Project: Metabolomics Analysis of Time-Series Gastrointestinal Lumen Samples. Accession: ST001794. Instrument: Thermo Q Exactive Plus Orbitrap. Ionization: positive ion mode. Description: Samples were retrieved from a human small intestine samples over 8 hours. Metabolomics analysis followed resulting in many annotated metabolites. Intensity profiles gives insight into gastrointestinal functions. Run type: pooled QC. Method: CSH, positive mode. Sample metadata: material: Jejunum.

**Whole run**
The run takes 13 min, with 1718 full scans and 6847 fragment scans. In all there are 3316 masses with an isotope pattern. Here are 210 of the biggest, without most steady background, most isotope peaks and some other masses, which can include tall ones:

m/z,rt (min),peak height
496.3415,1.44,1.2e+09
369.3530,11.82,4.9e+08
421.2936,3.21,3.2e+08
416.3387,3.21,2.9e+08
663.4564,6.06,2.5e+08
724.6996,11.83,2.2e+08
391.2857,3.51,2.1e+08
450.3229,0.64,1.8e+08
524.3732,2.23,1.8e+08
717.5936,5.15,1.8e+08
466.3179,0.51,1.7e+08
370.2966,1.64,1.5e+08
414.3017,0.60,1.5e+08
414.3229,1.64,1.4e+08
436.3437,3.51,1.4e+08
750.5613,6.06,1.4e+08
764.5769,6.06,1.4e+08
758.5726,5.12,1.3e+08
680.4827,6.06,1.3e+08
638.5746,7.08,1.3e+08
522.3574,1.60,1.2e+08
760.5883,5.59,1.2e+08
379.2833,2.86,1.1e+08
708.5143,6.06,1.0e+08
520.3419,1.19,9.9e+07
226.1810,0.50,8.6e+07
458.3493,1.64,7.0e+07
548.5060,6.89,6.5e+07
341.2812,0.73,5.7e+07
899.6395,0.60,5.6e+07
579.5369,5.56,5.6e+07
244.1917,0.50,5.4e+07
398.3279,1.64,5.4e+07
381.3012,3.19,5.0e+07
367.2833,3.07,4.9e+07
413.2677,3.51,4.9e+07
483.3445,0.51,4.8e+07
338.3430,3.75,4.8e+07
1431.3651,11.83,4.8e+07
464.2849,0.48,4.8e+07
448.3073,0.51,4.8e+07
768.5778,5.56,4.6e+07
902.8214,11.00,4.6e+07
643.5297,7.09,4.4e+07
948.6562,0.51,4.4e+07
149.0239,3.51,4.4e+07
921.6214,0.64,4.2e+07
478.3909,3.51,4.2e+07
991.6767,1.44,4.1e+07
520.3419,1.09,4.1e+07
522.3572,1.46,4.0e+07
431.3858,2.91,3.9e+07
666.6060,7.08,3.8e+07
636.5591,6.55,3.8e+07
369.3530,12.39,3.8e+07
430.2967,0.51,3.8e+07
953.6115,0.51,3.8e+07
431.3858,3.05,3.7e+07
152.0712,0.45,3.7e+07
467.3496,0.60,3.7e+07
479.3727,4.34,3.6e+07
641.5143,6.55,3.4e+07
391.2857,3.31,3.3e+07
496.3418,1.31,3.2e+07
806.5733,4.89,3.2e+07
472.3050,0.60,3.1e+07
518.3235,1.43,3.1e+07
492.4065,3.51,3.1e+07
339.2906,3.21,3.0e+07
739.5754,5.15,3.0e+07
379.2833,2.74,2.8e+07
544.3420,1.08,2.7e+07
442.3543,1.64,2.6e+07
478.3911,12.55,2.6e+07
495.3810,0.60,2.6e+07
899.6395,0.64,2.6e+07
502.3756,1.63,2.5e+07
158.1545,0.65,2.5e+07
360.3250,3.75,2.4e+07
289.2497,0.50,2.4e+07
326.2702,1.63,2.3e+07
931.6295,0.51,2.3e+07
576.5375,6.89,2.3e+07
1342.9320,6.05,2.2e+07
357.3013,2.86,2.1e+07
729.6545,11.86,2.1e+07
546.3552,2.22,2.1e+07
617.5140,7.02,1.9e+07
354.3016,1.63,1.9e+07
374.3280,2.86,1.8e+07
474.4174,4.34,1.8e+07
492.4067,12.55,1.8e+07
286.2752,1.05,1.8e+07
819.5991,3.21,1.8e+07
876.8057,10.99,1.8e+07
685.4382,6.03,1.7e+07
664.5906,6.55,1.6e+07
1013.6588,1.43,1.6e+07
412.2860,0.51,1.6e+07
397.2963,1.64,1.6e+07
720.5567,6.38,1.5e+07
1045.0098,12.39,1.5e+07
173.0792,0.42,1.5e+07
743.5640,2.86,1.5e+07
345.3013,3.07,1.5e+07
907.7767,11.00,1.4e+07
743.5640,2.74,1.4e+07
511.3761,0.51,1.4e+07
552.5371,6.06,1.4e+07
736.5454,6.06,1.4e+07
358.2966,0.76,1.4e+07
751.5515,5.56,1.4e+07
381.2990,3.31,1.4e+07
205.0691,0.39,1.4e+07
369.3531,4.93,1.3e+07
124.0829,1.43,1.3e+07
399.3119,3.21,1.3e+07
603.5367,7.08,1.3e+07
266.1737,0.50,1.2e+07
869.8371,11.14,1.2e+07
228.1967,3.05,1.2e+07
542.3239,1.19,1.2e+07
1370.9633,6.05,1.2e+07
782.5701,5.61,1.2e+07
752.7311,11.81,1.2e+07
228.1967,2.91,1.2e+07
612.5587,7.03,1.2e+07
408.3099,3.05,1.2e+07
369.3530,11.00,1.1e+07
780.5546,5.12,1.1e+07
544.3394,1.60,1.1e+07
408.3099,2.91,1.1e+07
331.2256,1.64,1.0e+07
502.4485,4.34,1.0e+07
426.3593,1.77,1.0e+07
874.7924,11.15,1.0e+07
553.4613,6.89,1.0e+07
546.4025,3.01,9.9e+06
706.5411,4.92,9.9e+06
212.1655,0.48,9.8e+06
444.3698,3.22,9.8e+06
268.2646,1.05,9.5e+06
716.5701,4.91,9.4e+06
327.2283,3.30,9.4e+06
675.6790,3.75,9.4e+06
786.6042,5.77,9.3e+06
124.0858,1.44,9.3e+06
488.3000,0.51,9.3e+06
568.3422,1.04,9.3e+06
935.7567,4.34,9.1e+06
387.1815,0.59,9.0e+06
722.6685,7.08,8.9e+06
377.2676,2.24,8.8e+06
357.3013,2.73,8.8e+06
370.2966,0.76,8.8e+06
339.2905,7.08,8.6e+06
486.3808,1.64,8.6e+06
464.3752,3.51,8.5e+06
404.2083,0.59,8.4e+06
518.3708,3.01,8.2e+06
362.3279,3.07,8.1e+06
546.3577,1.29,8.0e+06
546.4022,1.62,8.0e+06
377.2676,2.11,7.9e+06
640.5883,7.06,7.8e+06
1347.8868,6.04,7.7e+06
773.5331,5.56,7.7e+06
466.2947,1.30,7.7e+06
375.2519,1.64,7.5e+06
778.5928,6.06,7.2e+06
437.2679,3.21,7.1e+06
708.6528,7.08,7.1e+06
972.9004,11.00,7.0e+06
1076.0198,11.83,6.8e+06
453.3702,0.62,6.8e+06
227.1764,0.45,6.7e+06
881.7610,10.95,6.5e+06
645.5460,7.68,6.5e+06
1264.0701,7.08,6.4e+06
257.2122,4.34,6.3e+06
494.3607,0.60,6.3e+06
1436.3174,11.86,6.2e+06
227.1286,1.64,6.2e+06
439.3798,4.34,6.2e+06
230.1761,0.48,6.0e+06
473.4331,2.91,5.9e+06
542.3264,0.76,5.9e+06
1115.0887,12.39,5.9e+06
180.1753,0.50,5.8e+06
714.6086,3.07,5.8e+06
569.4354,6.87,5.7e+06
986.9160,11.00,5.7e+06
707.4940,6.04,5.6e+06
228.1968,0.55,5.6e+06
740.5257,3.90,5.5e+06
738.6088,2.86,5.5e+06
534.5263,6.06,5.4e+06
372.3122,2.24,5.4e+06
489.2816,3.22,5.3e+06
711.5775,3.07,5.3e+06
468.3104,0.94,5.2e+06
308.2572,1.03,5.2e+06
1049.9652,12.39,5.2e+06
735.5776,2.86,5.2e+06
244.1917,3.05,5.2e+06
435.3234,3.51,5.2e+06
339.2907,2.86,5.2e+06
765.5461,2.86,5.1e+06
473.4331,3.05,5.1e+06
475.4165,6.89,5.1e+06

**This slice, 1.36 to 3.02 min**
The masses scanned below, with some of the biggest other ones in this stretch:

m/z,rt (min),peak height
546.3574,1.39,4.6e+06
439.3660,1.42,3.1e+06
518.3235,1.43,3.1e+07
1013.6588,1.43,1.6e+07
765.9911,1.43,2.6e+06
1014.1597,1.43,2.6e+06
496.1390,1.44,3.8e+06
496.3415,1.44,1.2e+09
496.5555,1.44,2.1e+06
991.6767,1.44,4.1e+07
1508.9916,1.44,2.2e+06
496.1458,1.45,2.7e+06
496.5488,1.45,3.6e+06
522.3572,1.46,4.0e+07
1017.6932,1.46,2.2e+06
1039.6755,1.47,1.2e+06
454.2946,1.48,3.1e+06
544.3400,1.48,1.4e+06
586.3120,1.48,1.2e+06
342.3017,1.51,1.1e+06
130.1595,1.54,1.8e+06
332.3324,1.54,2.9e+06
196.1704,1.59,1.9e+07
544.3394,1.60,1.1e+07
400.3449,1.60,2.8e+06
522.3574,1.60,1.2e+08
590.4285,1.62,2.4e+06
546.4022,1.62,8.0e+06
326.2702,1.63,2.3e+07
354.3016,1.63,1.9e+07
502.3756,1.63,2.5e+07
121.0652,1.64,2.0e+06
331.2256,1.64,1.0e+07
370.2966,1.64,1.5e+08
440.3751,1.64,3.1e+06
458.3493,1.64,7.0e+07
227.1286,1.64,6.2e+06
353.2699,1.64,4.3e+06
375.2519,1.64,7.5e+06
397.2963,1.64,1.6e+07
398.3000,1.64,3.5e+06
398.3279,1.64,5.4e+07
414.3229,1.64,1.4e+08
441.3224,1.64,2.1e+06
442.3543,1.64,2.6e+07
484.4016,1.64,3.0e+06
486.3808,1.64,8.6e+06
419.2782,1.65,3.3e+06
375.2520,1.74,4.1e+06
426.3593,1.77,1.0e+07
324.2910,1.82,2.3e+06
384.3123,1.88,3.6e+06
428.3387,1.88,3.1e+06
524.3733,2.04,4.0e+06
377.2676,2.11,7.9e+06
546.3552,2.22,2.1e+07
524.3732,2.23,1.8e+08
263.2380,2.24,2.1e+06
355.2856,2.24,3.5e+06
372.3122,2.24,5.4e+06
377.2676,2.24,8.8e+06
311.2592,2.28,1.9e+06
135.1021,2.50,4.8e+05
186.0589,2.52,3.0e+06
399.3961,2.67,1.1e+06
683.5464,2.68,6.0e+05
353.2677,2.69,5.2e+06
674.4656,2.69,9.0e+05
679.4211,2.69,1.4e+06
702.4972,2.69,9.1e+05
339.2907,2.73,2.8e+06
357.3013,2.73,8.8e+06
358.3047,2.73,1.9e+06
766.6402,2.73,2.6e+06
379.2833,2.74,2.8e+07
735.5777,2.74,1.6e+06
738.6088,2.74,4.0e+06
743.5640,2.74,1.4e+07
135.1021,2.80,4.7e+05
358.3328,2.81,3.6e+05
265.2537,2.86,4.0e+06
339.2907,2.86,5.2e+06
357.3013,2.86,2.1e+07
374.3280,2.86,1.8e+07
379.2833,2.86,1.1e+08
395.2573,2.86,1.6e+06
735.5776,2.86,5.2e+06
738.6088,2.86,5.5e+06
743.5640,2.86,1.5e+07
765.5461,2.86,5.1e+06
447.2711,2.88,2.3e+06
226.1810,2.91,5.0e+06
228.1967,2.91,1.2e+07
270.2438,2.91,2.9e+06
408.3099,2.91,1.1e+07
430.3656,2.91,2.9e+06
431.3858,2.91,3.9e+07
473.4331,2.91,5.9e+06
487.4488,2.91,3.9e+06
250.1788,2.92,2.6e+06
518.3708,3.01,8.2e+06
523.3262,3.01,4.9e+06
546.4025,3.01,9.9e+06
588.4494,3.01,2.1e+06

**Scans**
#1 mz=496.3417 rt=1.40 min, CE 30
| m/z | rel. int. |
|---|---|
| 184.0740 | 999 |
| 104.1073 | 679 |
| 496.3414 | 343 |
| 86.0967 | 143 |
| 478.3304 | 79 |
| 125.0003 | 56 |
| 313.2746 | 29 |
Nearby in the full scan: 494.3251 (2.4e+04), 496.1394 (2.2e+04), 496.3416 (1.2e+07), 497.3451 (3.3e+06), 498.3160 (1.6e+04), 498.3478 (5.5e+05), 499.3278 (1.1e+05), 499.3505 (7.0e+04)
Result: [M+H]+ of LPC 16:0, C24H50NO7P (rule-based lipid annotation).
Peak assignments: 496.3414 C24H51NO7P+ (precursor) | 478.3304 C24H49NO6P+ (loss of H2O) | 184.0740 C5H15NO4P+ | 125.0003 C2H6O4P+ | 104.1073 C5H14NO+ | 86.0967 C5H12N+

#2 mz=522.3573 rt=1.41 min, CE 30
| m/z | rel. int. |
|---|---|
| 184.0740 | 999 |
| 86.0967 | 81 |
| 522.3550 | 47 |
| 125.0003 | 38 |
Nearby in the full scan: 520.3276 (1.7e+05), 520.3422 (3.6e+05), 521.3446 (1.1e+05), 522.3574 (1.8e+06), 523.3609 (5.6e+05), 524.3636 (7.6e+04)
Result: Ion formula C26H53NO7P+; adduct and structure open. Class: Glycerophospholipids.
Peak assignments: 522.3550 C26H53NO7P+ (precursor) | 184.0740 C5H15NO4P+ | 86.0967 C5H12N+

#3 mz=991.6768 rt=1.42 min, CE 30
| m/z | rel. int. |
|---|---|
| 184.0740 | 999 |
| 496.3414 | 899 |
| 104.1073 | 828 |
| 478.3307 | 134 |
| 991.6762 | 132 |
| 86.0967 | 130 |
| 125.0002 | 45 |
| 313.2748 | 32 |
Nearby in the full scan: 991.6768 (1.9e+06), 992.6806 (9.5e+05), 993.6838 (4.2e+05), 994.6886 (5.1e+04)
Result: Comes out with scan 1, and together they fit one molecule, C24H50NO7P, as [M+H]+ there and [2M+H]+ here. So this ion is probably C48H101N2O14P2+.
Peak assignments: 991.6762 C48H101N2O14P2+ (precursor) | 496.3414 C24H51NO7P+ | 478.3307 C24H49NO6P+ | 184.0740 C5H15NO4P+ | 125.0002 C2H6O4P+ | 104.1073 C5H14NO+ | 86.0967 C5H12N+

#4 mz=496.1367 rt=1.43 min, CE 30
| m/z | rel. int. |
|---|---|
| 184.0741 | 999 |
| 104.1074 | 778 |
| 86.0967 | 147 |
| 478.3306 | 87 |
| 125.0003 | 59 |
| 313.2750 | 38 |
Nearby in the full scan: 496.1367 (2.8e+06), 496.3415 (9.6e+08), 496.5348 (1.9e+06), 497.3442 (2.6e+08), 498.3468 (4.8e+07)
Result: Fragments with one fitting formula: 104.1074 C5H14NO+, 86.0967 C5H12N+. No confident formula. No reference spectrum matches. The spectrum may be mixed.

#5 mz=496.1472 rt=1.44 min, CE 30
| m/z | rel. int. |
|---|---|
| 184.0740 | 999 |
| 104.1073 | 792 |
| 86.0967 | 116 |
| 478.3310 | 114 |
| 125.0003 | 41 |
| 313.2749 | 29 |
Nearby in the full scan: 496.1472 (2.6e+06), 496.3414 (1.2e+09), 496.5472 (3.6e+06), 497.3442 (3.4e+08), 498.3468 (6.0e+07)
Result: Fragments with one fitting formula: 104.1073 C5H14NO+, 86.0967 C5H12N+. Candidate ion formulas, none certain: C22H26NO12+ 0.92. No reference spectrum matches. The spectrum may be mixed.

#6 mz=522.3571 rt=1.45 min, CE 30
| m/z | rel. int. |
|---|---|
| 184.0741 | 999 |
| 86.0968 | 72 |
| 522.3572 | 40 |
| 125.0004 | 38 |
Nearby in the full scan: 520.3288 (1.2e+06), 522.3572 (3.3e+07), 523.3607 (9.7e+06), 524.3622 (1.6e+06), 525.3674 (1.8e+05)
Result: Ion formula C26H53NO7P+; adduct and structure open. Class: Glycerophospholipids.
Peak assignments: 522.3572 C26H53NO7P+ (precursor) | 184.0741 C5H15NO4P+ | 86.0968 C5H12N+

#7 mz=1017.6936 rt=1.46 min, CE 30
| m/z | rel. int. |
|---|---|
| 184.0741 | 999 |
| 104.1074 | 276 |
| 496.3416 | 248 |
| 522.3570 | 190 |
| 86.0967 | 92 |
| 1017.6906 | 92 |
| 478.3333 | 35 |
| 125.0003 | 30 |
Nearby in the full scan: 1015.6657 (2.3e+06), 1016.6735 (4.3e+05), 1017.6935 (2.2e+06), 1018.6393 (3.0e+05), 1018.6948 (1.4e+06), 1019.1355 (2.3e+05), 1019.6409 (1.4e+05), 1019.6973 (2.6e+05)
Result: Fragments with one fitting formula: 104.1074 C5H14NO+, 86.0967 C5H12N+. No confident formula. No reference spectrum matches.

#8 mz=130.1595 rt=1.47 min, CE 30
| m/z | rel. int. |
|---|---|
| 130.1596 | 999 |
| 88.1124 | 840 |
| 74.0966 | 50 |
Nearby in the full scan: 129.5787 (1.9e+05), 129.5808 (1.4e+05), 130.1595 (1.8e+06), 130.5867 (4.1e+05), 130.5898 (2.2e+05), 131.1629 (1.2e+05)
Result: Ion formula C8H20N+; adduct and structure open. Class: Organonitrogen compounds.
Peak assignments: 130.1596 C8H20N+ (precursor) | 88.1124 C5H14N+ (loss of C3H6) | 74.0966 C4H12N+ (loss of C4H8)

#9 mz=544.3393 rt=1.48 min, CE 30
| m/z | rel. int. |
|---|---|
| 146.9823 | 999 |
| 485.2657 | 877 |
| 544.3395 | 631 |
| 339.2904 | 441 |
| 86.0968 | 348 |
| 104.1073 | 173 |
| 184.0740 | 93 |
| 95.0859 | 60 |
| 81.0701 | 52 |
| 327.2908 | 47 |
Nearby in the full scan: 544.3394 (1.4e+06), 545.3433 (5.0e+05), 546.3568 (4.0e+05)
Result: Ion formula C26H52NNaO7P+; adduct and structure open. Class: Glycerophospholipids.
Peak assignments: 544.3395 C26H52NNaO7P+ (precursor) | 485.2657 C23H43NaO7P+ (loss of C3H9N) | 339.2904 C21H39O3+ | 327.2908 C20H39O3+ | 146.9823 C2H5NaO4P+ | 104.1073 C5H14NO+ | 95.0859 C7H11+ | 86.0968 C5H12N+ | 81.0701 C6H9+

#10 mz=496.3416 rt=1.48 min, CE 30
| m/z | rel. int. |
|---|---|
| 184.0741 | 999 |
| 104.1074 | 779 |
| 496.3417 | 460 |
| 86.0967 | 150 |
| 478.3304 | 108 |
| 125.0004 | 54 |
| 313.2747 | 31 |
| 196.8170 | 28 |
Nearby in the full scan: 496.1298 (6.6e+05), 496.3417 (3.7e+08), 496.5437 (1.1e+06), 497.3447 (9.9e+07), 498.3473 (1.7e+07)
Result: Fragments are those of a lysophosphatidylcholine. Mass fits LPC 16:0, C24H50NO7P, as [M+H]+.
Peak assignments: 496.3417 C24H51NO7P+ (precursor) | 478.3304 C24H49NO6P+ (loss of H2O) | 184.0741 C5H15NO4P+ | 125.0004 C2H6O4P+ | 104.1074 C5H14NO+ | 86.0967 C5H12N+

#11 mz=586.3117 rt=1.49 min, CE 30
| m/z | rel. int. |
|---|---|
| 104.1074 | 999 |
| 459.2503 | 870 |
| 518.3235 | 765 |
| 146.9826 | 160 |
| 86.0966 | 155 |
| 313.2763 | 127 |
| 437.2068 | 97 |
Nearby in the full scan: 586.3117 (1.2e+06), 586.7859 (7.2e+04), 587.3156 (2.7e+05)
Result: Fragments with one fitting formula: 104.1074 C5H14NO+, 86.0966 C5H12N+. No confident formula. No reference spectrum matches.

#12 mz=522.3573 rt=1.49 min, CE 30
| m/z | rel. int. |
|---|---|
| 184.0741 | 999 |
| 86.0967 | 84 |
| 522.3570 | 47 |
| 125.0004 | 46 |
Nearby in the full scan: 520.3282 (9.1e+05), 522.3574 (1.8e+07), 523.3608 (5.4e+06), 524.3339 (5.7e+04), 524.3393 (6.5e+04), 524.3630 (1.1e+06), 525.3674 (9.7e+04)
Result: Ion formula C26H53NO7P+; adduct and structure open. Class: Glycerophospholipids.
Peak assignments: 522.3570 C26H53NO7P+ (precursor) | 184.0741 C5H15NO4P+ | 125.0004 C2H6O4P+ | 86.0967 C5H12N+

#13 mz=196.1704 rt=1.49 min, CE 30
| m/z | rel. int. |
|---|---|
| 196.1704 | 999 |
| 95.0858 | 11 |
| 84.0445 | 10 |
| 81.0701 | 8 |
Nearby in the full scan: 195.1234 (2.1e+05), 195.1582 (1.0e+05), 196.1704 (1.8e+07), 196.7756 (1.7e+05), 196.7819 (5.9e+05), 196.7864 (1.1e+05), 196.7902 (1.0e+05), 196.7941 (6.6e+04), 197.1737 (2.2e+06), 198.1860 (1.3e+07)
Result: Ion formula C12H22NO+; adduct and structure open.
Peak assignments: 196.1704 C12H22NO+ (precursor) | 95.0858 C7H11+ (loss of C5H11NO) | 84.0445 C4H6NO+ (loss of C8H16) | 81.0701 C6H9+ (loss of C6H13NO)

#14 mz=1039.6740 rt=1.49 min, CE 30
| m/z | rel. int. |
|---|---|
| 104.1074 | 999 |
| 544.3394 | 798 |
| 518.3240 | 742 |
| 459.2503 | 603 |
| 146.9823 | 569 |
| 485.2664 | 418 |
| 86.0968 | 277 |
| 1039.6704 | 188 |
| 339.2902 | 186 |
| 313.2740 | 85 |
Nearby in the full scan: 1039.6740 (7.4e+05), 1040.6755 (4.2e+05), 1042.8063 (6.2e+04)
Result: Fragments with one fitting formula: 104.1074 C5H14NO+, 86.0968 C5H12N+. No confident formula. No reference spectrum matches.

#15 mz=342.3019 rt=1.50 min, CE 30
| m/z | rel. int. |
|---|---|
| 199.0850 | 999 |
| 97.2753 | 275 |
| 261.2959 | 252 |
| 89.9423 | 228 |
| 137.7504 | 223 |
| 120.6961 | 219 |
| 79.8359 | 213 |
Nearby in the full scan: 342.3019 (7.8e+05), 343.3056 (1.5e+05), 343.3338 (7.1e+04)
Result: Tentative composition C20H40NO3+. A better scan would help confirm this. Much of the strong signal is not assigned to this ion.

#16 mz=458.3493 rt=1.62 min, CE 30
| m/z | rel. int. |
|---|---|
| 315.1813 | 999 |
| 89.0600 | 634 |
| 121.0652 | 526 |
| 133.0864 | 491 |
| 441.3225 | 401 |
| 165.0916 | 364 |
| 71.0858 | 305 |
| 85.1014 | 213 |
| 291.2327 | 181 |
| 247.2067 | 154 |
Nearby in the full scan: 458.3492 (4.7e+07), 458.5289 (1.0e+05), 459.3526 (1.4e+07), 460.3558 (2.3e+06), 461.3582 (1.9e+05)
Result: C25H48NO6+; most likely C25H44O6 as [M+NH4]+. No structure assigned. Class: Benzene and substituted derivatives.
Structure candidates for C25H44O6 [M+NH4]+, most likely first: 28% CCCCCCC(C)(C)c1ccc(OCCOCCOCCOCCOCCO)cc1 | 14% CCCCCCCCCc1ccc(OCCOCCOCCOCCOCCO)cc1 | 58% none of these
Peak assignments: 441.3225 C25H45O6+ (loss of NH3) | 315.1813 C16H27O6+ (loss of C9H21N) | 247.2067 C17H27O+ | 165.0916 C10H13O2+ | 121.0652 C8H9O+ | 85.1014 C6H13+ | 71.0858 C5H11+

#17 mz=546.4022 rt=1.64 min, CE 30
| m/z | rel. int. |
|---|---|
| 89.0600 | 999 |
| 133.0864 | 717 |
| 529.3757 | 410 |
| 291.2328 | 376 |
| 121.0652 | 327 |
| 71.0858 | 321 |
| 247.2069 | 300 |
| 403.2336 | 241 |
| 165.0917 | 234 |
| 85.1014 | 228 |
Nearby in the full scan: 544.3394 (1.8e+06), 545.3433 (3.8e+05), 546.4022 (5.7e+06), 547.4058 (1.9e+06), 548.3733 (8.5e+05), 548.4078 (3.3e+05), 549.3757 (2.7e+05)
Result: [M+NH4]+ of C29H52O8; a weak lead is CCCCCCCCCc1ccc(OCCOCCOCCOCCOCCOCCOCCO)cc1 or something close to it. Class: Benzene and substituted derivatives.
Structure candidates for C29H52O8 [M+NH4]+, most likely first: 22% CCCCCCCCCc1ccc(OCCOCCOCCOCCOCCOCCOCCO)cc1 | 18% CCCCCCC(C)(C)c1ccc(OCCOCCOCCOCCOCCOCCOCCO)cc1 | 60% none of these
Peak assignments: 529.3757 C29H53O8+ (loss of NH3) | 403.2336 C20H35O8+ (loss of C9H21N) | 291.2328 C19H31O2+ | 247.2069 C17H27O+ | 165.0917 C10H13O2+ | 121.0652 C8H9O+ | 85.1014 C6H13+ | 71.0858 C5H11+

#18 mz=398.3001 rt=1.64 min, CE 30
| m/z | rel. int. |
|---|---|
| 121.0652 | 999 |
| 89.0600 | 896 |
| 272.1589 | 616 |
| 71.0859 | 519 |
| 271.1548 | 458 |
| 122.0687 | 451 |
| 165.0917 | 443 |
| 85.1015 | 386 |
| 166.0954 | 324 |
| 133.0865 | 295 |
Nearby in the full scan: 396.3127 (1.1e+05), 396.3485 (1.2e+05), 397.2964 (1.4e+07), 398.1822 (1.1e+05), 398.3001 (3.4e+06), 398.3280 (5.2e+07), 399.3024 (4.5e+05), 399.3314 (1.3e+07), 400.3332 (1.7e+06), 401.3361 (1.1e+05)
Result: C23H41O5+; most likely C23H40O5 as [M+H]+. No structure assigned. The selected precursor is its M+1 isotope peak. The spectrum may be mixed.

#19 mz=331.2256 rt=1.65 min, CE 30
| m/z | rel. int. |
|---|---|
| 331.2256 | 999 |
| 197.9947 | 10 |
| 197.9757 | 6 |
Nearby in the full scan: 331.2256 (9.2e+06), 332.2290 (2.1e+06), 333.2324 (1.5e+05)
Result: Ion formula C19H32NaO3+; adduct and structure open. Another ion of the same compound would help confirm this.

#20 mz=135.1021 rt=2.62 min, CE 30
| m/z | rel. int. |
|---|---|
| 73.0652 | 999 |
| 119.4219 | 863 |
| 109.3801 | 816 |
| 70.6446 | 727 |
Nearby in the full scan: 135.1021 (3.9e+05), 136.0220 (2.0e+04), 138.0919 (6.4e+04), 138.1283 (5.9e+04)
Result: Ion formula C6H15O3+; adduct and structure open. A better scan would help confirm this.

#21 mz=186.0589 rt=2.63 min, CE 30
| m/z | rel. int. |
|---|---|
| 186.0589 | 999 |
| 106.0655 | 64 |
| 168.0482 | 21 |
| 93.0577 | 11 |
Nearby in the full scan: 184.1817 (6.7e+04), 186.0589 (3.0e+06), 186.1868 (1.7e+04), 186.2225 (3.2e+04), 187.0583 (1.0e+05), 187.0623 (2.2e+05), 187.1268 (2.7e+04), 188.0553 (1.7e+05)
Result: Tentative composition C8H12NO2S+. This spectrum alone may not be enough to confirm it.
Peak assignments: 186.0589 C8H12NO2S+ (precursor) | 168.0482 C8H10NOS+ (loss of H2O) | 106.0655 C7H8N+ (loss of CH4O2S) | 93.0577 C6H7N+•

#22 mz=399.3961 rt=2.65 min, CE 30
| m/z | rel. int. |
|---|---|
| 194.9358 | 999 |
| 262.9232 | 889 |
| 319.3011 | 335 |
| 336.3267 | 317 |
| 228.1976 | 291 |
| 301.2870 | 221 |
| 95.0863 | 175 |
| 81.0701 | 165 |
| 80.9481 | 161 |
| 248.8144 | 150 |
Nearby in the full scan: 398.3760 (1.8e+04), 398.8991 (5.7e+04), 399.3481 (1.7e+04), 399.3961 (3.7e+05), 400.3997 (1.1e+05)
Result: Fragments with one fitting formula: 95.0863 C7H11+, 81.0701 C6H9+. No confident formula. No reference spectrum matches.

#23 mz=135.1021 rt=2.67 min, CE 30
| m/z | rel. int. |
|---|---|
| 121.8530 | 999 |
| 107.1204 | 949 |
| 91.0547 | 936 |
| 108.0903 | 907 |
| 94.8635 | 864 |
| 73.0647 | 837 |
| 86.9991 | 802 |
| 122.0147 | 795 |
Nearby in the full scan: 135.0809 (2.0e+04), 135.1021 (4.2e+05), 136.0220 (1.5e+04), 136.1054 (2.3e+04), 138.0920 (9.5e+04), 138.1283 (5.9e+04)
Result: C6H15O3+; most likely C6H14O3 as [M+H]+. No structure assigned. Much of the strong signal is not assigned to this ion.

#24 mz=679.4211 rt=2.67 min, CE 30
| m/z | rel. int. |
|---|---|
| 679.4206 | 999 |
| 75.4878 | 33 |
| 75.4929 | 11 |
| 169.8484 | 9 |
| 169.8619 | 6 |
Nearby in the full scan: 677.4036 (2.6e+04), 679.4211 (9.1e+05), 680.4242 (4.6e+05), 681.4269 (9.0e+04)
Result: Tentative composition C39H60NaO8+. A better scan would help confirm this.

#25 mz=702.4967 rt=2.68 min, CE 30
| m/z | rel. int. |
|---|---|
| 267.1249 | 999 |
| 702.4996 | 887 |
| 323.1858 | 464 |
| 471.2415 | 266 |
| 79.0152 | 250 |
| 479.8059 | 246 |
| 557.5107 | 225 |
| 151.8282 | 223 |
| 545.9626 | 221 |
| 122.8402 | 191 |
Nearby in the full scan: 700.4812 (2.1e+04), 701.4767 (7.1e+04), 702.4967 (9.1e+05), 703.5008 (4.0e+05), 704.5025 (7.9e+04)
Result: Tentative composition C41H68NO8+. A better scan would help confirm this.

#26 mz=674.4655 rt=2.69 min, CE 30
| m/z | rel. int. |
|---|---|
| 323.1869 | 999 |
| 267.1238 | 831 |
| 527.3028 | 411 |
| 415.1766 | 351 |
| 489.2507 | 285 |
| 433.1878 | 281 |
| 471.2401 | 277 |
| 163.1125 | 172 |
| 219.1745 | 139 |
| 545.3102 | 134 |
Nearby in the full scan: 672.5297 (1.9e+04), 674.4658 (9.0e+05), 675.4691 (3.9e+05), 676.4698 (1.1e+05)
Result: [M+NH4]+ of C39H60O8, probably CC(C)(C)c1cc(CCC(=O)OCC(CO)(CO)COC(=O)CCc2cc(C(C)(C)C)c(O)c(C(C)(C)C)c2)cc(C(C)(C)C)c1O. Class: Benzene and substituted derivatives.
Structure candidates for C39H60O8 [M+NH4]+, most likely first: 77% CC(C)(C)c1cc(CCC(=O)OCC(CO)(CO)COC(=O)CCc2cc(C(C)(C)C)c(O)c(C(C)(C)C)c2)cc(C(C)(C)C)c1O | 23% none of these
Peak assignments: 489.2507 C27H37O8+ (loss of C12H27N) | 433.1878 C23H29O8+ | 323.1869 C18H27O5+ | 267.1238 C14H19O5+ | 219.1745 C15H23O+ (*Cc1cc(C(C)(C)C)c(O)c(C(C)(C)C)c1) | 163.1125 C11H15O+

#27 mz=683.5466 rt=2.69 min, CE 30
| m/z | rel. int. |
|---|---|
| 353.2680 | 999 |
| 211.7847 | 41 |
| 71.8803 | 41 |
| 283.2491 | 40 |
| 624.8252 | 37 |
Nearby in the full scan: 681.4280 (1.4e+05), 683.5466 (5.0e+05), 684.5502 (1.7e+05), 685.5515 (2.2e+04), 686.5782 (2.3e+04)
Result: A weak lead: MG 16:0, C19H38O4, [2M+Na]+. Another ion of the same compound would help confirm this.
Peak assignments: 353.2680 C19H38NaO4+

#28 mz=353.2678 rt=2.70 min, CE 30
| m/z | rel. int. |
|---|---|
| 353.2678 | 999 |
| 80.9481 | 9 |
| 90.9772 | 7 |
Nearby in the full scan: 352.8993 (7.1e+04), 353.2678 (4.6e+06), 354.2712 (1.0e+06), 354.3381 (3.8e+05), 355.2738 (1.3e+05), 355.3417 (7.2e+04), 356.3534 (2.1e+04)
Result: Appears at about the same time as scan 27, and the two masses fit one molecule, C19H38O4, as [2M+Na]+ there and [M+Na]+ here. That would make the ion C19H38NaO4+.

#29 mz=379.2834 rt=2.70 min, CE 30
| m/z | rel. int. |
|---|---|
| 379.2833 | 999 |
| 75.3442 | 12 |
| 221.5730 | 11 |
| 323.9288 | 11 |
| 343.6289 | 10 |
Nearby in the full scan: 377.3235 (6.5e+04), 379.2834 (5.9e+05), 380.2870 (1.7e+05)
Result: Ion formula C21H40NaO4+; adduct and structure open. Another ion of the same compound would help confirm this.

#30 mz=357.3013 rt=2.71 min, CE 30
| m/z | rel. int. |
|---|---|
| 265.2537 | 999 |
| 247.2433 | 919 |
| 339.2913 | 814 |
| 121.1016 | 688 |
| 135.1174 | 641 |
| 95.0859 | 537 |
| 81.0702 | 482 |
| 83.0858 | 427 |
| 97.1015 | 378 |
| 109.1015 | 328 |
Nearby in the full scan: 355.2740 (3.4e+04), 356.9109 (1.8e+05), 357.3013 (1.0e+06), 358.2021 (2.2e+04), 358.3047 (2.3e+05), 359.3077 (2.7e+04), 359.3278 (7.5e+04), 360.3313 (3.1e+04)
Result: Comes out with scan 29, and the two masses fit one molecule, C21H40O4, as [M+Na]+ there and [M+H]+ here. MG 18:1, C21H40O4, [M+H]+ (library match). Belongs to monoacylglycerol.
Peak assignments: 339.2913 C21H39O3+ (loss of H2O) | 265.2537 C18H33O+ (loss of C3H8O3) | 247.2433 C18H31+ | 135.1174 C10H15+ | 121.1016 C9H13+ | 109.1015 C8H13+ | 97.1015 C7H13+ | 95.0859 C7H11+ | 83.0858 C6H11+ | 81.0702 C6H9+

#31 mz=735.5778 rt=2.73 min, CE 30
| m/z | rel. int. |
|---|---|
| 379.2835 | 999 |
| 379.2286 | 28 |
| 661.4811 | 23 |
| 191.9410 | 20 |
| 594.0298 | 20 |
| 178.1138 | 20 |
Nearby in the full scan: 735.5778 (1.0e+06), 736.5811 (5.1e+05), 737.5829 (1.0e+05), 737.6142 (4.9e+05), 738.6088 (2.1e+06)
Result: Appears at about the same time as scan 30, and together they fit one molecule, C21H40O4, as [M+H]+ there and [2M+Na]+ here. Likely the lipid MG 18:1 (C21H40O4, [2M+Na]+). Another ion of the same compound would help confirm this.
Peak assignments: 379.2835 C21H40NaO4+

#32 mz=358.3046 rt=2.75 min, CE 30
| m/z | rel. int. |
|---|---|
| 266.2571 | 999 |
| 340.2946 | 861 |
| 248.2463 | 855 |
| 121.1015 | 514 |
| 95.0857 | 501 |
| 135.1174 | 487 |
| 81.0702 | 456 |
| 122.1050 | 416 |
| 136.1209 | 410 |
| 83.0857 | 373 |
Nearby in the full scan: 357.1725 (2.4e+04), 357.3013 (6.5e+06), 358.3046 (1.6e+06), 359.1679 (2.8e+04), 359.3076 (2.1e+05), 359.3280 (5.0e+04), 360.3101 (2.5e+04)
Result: Ion formula C21H41O4+; adduct and structure open. The selected precursor is its M+1 isotope peak.

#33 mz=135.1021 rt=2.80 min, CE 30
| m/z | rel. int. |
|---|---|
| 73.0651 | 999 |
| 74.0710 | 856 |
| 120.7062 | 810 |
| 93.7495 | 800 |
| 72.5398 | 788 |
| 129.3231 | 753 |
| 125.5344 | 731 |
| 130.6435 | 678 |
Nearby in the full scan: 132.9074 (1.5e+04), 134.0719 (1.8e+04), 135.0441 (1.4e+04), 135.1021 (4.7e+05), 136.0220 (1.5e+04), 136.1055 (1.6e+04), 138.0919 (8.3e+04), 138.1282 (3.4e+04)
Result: Tentative composition C6H15O3+. A better scan would help confirm this. Much of the strong signal is not assigned to this ion.

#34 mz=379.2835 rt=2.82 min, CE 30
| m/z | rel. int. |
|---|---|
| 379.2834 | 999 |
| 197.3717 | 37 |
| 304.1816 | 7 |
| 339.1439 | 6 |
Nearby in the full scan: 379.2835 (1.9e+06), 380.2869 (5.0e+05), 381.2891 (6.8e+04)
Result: Ion formula C21H40NaO4+; adduct and structure open. Another ion of the same compound would help confirm this.

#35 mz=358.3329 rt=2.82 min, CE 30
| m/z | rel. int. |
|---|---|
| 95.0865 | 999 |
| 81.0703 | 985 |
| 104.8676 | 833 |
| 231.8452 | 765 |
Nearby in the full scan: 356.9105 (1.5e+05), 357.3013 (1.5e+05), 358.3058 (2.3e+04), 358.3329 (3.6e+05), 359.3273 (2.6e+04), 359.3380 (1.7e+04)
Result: Tentative composition C21H44NO3+.
Peak assignments: 95.0865 C7H11+ | 81.0703 C6H9+

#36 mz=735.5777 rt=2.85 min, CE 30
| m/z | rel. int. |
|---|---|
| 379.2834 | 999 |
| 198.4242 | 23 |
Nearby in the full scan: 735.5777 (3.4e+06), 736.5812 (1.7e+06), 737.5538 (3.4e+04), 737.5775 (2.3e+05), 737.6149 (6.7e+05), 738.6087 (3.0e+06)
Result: Appears at about the same time as scan 34, and together they fit one molecule, C21H40O4, as [M+Na]+ there and [2M+Na]+ here. [2M+Na]+ of MG 18:1, C21H40O4. Another ion of the same compound would help confirm this.
Peak assignments: 379.2834 C21H40NaO4+

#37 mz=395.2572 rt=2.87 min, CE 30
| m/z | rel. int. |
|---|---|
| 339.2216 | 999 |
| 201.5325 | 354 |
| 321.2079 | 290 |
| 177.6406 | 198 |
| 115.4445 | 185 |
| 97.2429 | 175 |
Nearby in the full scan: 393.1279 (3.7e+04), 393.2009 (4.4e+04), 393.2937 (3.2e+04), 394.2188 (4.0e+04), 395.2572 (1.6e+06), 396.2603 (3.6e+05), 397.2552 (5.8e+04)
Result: Comes out with scan 36, and the two masses fit one molecule, C21H40O4, as [2M+Na]+ there and [M+K]+ here. The ion is then C21H40KO4+.

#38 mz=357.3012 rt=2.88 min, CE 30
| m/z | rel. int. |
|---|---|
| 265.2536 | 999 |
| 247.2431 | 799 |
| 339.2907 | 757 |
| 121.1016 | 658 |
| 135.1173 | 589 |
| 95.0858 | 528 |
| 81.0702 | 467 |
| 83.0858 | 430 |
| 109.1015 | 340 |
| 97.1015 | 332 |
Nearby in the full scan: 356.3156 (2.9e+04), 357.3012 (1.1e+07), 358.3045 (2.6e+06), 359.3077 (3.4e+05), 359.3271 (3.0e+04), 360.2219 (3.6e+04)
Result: Comes out with scan 36, and the two masses fit one molecule, C21H40O4, as [2M+Na]+ there and [M+H]+ here. [M+H]+ of MG 18:1, C21H40O4; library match, given at the level the spectrum supports. Compound class: monoacylglycerol.
Peak assignments: 339.2907 C21H39O3+ (loss of H2O) | 265.2536 C18H33O+ (loss of C3H8O3) | 247.2431 C18H31+ | 135.1173 C10H15+ | 121.1016 C9H13+ | 109.1015 C8H13+ | 97.1015 C7H13+ | 95.0858 C7H11+ | 83.0858 C6H11+ | 81.0702 C6H9+

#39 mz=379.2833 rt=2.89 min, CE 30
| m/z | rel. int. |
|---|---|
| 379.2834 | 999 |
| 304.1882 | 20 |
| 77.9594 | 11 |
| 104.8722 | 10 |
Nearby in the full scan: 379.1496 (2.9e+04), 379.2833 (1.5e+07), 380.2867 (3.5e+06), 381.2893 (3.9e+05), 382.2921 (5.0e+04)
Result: Appears at about the same time as scan 36, and together they fit one molecule, C21H40O4, as [2M+Na]+ there and [M+Na]+ here. So this ion is probably C21H40NaO4+.

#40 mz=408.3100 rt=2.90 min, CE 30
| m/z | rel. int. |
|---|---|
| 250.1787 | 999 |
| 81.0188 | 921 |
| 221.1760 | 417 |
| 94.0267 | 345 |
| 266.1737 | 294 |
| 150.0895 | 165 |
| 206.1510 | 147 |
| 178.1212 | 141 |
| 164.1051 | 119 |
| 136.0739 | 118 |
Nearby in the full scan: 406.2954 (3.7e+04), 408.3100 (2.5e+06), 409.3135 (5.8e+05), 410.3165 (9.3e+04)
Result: Candidate ion formulas, none certain: C22H43NNaO4+ 0.09. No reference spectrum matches.

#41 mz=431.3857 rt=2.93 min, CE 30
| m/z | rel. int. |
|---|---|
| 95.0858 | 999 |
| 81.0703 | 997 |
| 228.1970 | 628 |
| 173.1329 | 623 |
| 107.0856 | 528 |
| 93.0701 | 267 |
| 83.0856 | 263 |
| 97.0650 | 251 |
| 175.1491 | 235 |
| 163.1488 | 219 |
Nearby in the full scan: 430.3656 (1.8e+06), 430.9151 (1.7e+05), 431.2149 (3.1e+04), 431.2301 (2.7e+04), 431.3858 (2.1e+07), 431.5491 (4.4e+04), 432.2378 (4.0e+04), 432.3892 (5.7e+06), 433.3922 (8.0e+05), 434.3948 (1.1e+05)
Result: Candidate ion formulas, none certain: C24H51N2O4+ 0.90. Under C24H51N2O4+: assigned product ions: 228.1970 C13H26NO2+, 175.1491 C13H19+, 173.1329 C13H17+, 163.1488 C12H19+, 107.0856 C8H11+, 97.0650 C6H9O+, 95.0858 C7H11+, 93.0701 C7H9+, 83.0856 C6H11+, 81.0703 C6H9+. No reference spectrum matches.

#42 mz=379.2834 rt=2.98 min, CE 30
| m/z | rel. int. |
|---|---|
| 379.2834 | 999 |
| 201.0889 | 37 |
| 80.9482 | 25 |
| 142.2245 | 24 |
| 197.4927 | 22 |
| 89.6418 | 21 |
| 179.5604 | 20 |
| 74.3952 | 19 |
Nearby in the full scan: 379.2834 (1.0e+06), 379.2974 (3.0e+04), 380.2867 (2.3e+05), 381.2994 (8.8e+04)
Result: Comes out with scan 36, and the two masses fit one molecule, C21H40O4, as [2M+Na]+ there and [M+Na]+ here. So this ion is probably C21H40NaO4+.

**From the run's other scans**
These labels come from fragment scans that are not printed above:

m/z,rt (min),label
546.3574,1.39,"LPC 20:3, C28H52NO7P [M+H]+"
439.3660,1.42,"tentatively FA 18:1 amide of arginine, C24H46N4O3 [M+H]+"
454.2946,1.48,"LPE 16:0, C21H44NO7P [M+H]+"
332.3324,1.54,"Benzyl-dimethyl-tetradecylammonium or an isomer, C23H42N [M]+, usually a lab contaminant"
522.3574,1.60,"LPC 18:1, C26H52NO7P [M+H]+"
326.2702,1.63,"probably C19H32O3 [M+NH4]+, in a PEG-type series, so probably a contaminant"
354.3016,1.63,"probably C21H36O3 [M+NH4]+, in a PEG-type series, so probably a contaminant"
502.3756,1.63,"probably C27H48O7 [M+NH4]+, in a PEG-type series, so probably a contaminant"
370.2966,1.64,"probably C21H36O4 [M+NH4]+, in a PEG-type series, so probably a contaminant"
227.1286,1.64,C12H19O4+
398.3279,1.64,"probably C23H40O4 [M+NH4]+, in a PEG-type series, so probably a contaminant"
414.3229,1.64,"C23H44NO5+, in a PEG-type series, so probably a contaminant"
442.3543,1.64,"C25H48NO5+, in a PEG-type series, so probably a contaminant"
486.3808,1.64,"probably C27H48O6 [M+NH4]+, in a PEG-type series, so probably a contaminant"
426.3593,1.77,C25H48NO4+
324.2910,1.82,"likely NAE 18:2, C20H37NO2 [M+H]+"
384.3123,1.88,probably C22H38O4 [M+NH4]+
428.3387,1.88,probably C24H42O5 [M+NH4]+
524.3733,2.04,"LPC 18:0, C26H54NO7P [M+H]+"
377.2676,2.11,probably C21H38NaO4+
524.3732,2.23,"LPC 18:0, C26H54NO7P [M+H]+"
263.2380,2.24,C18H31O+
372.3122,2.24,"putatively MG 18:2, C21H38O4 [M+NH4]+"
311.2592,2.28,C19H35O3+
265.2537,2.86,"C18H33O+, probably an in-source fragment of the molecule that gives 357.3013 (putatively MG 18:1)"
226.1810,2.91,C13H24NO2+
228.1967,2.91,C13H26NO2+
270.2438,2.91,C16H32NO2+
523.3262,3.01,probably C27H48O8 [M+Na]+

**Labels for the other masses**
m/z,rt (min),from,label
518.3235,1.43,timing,probably [M+Na]+ of the molecule that gives 496.3415 (LPC 16:0)
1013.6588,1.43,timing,probably [2M+Na]+ of the molecule that gives 496.3415 (LPC 16:0)
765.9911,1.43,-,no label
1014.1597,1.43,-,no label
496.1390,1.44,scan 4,no label
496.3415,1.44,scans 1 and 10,"LPC 16:0, C24H50NO7P [M+H]+"
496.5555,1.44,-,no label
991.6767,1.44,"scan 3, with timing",probably [2M+H]+ of the molecule that gives 496.3415 (LPC 16:0)
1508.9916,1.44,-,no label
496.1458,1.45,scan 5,no label
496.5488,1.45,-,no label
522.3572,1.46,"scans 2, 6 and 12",C26H53NO7P+
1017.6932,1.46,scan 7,no label
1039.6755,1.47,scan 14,no label
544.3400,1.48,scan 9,C26H52NNaO7P+
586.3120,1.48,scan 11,no label
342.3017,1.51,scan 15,tentatively C20H40NO3+ (the spectrum may be mixed)
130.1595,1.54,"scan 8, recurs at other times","C8H20N+ (perhaps background, or a peak's tail)"
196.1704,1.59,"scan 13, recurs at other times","C12H22NO+ (perhaps background, or a peak's tail)"
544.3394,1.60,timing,probably [M+Na]+ of the molecule that gives 522.3574 (LPC 18:1)
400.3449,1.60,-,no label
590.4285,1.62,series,"likely a PEG-type polymer or detergent, one of a series 44.026 Da apart in neutral mass"
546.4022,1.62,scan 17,"tentatively CCCCCCCCCc1ccc(OCCOCCOCCOCCOCCOCCOCCO)cc1 or an isomer, C29H52O8 [M+NH4]+, usually a lab contaminant"
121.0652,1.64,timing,"probably an in-source fragment of the molecule that gives 546.4022 (tentatively CCCCCCCCCc1ccc(OCCOCCOCCOCCOCCOCCOCCO)cc1 or an isomer), usually a lab contaminant"
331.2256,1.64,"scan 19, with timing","probably [M+Na]+ of the molecule that gives 326.2702 (C19H32O3), in a PEG-type series, so probably a contaminant"
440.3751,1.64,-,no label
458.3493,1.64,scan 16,"probably C25H44O6 [M+NH4]+, in a PEG-type series, so probably a contaminant"
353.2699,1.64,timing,"probably [M+H]+ of the molecule that gives 370.2966 (C21H36O4), in a PEG-type series, so probably a contaminant"
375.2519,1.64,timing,"probably [M+Na]+ of the molecule that gives 370.2966 (C21H36O4), in a PEG-type series, so probably a contaminant"
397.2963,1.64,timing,"probably [M+H]+ of the molecule that gives 414.3229 (C23H40O5), in a PEG-type series, so probably a contaminant"
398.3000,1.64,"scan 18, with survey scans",probably an isotope peak of 397.2963
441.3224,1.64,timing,"probably [M+H]+ of the molecule that gives 458.3493 (C25H44O6), in a PEG-type series, so probably a contaminant"
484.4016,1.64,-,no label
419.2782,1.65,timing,"probably [M+Na]+ of the molecule that gives 414.3229 (C23H40O5), in a PEG-type series, so probably a contaminant"
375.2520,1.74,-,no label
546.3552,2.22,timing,probably [M+Na]+ of the molecule that gives 524.3732 (LPC 18:0)
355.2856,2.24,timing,probably [M+H]+ of the molecule that gives 372.3122 (putatively MG 18:2)
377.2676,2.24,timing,probably [M+Na]+ of the molecule that gives 372.3122 (putatively MG 18:2)
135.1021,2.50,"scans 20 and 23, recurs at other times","probably C6H14O3 [M+H]+ (the spectrum may be mixed) (perhaps background, or a peak's tail)"
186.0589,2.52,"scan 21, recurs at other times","tentatively C8H12NO2S+ (perhaps background, or a peak's tail)"
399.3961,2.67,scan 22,no label
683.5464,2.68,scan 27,"tentatively MG 16:0, C19H38O4 [2M+Na]+"
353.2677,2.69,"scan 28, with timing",probably [M+Na]+ of the molecule that gives 683.5464 (tentatively MG 16:0)
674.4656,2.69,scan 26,"likely CC(C)(C)c1cc(CCC(=O)OCC(CO)(CO)COC(=O)CCc2cc(C(C)(C)C)c(O)c(C(C)(C)C)c2)cc(C(C)(C)C)c1O, C39H60O8 [M+NH4]+, usually a lab contaminant"
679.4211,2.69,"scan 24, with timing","probably [M+Na]+ of the molecule that gives 674.4656 (C39H60O8), usually a lab contaminant"
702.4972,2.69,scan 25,tentatively C41H68NO8+
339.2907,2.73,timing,probably [M+H-H2O]+ of the molecule that gives 357.3013 (putatively MG 18:1)
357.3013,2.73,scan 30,"putatively MG 18:1, C21H40O4 [M+H]+"
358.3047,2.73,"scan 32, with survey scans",probably an isotope peak of 357.3013
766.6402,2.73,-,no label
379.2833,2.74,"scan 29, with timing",probably [M+Na]+ of the molecule that gives 357.3013 (putatively MG 18:1)
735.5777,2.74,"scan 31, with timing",probably [2M+Na]+ of the molecule that gives 357.3013 (putatively MG 18:1)
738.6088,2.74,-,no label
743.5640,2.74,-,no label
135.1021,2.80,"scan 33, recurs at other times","tentatively C6H15O3+ (the spectrum may be mixed) (perhaps background, or a peak's tail)"
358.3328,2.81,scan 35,tentatively C21H44NO3+
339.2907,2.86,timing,probably [M+H-H2O]+ of the molecule that gives 357.3013 (putatively MG 18:1)
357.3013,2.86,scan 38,"putatively MG 18:1, C21H40O4 [M+H]+"
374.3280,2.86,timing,probably [M+NH4]+ of the molecule that gives 357.3013 (putatively MG 18:1)
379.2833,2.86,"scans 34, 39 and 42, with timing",probably [M+Na]+ of the molecule that gives 357.3013 (putatively MG 18:1)
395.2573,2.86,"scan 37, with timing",probably [M+K]+ of the molecule that gives 357.3013 (putatively MG 18:1)
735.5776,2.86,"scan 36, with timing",probably [2M+Na]+ of the molecule that gives 357.3013 (putatively MG 18:1)
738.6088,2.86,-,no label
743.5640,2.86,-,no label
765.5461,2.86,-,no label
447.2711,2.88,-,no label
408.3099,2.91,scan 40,no label
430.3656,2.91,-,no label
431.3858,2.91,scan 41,no label
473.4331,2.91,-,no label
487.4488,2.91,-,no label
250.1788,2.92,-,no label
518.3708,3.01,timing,probably [M+NH4]+ of the molecule that gives 523.3262 (C27H48O8)
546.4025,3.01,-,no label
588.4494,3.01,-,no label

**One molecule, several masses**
- At 1.44 min, 4 masses probably come from one molecule, LPC 16:0 (C24H50NO7P): 496.3415 [M+H]+, 518.3235 [M+Na]+, 991.6767 [2M+H]+ and 1013.6588 [2M+Na]+.
- At 1.60 min, 2 masses probably come from one molecule, LPC 18:1 (C26H52NO7P): 522.3574 [M+H]+ and 544.3394 [M+Na]+.
- At 1.62 min, 2 masses probably come from one molecule, tentatively CCCCCCCCCc1ccc(OCCOCCOCCOCCOCCOCCOCCO)cc1 or an isomer (C29H52O8), usually a lab contaminant: 546.4022 [M+NH4]+ and 121.0652 fragment.
- At 1.63 min, 2 masses probably come from one molecule, C19H32O3, in a PEG-type series, so probably a contaminant: 326.2702 [M+NH4]+ and 331.2256 [M+Na]+.
- At 1.64 min, 2 masses probably come from one molecule, C25H44O6, in a PEG-type series, so probably a contaminant: 458.3493 [M+NH4]+ and 441.3224 [M+H]+.
- At 1.64 min, 3 masses probably come from one molecule, C21H36O4, in a PEG-type series, so probably a contaminant: 370.2966 [M+NH4]+, 353.2699 [M+H]+ and 375.2519 [M+Na]+.
- At 1.64 min, 3 masses probably come from one molecule, C23H40O5, in a PEG-type series, so probably a contaminant: 414.3229 [M+NH4]+, 397.2963 [M+H]+ and 419.2782 [M+Na]+.
- At 2.23 min, 2 masses probably come from one molecule, LPC 18:0 (C26H54NO7P): 524.3732 [M+H]+ and 546.3552 [M+Na]+.
- At 2.24 min, 3 masses probably come from one molecule, putatively MG 18:2 (C21H38O4): 372.3122 [M+NH4]+, 355.2856 [M+H]+ and 377.2676 [M+Na]+.
- At 2.68 min, 2 masses probably come from one molecule, tentatively MG 16:0 (C19H38O4): 683.5464 [2M+Na]+ and 353.2677 [M+Na]+.
- At 2.69 min, 2 masses probably come from one molecule, likely CC(C)(C)c1cc(CCC(=O)OCC(CO)(CO)COC(=O)CCc2cc(C(C)(C)C)c(O)c(C(C)(C)C)c2)cc(C(C)(C)C)c1O (C39H60O8), usually a lab contaminant: 674.4656 [M+NH4]+ and 679.4211 [M+Na]+.
- At 2.73 min, 4 masses probably come from one molecule, putatively MG 18:1 (C21H40O4): 357.3013 [M+H]+, 379.2833 [M+Na]+, 339.2907 [M+H-H2O]+ and 735.5777 [2M+Na]+.
- At 2.86 min, 7 masses probably come from one molecule, putatively MG 18:1 (C21H40O4): 357.3013 [M+H]+, 379.2833 [M+Na]+, 374.3280 [M+NH4]+, 395.2573 [M+K]+, 339.2907 [M+H-H2O]+, 735.5776 [2M+Na]+ and 265.2537 fragment.
- At 3.01 min, 2 masses probably come from one molecule, C27H48O8: 523.3262 [M+Na]+ and 518.3708 [M+NH4]+.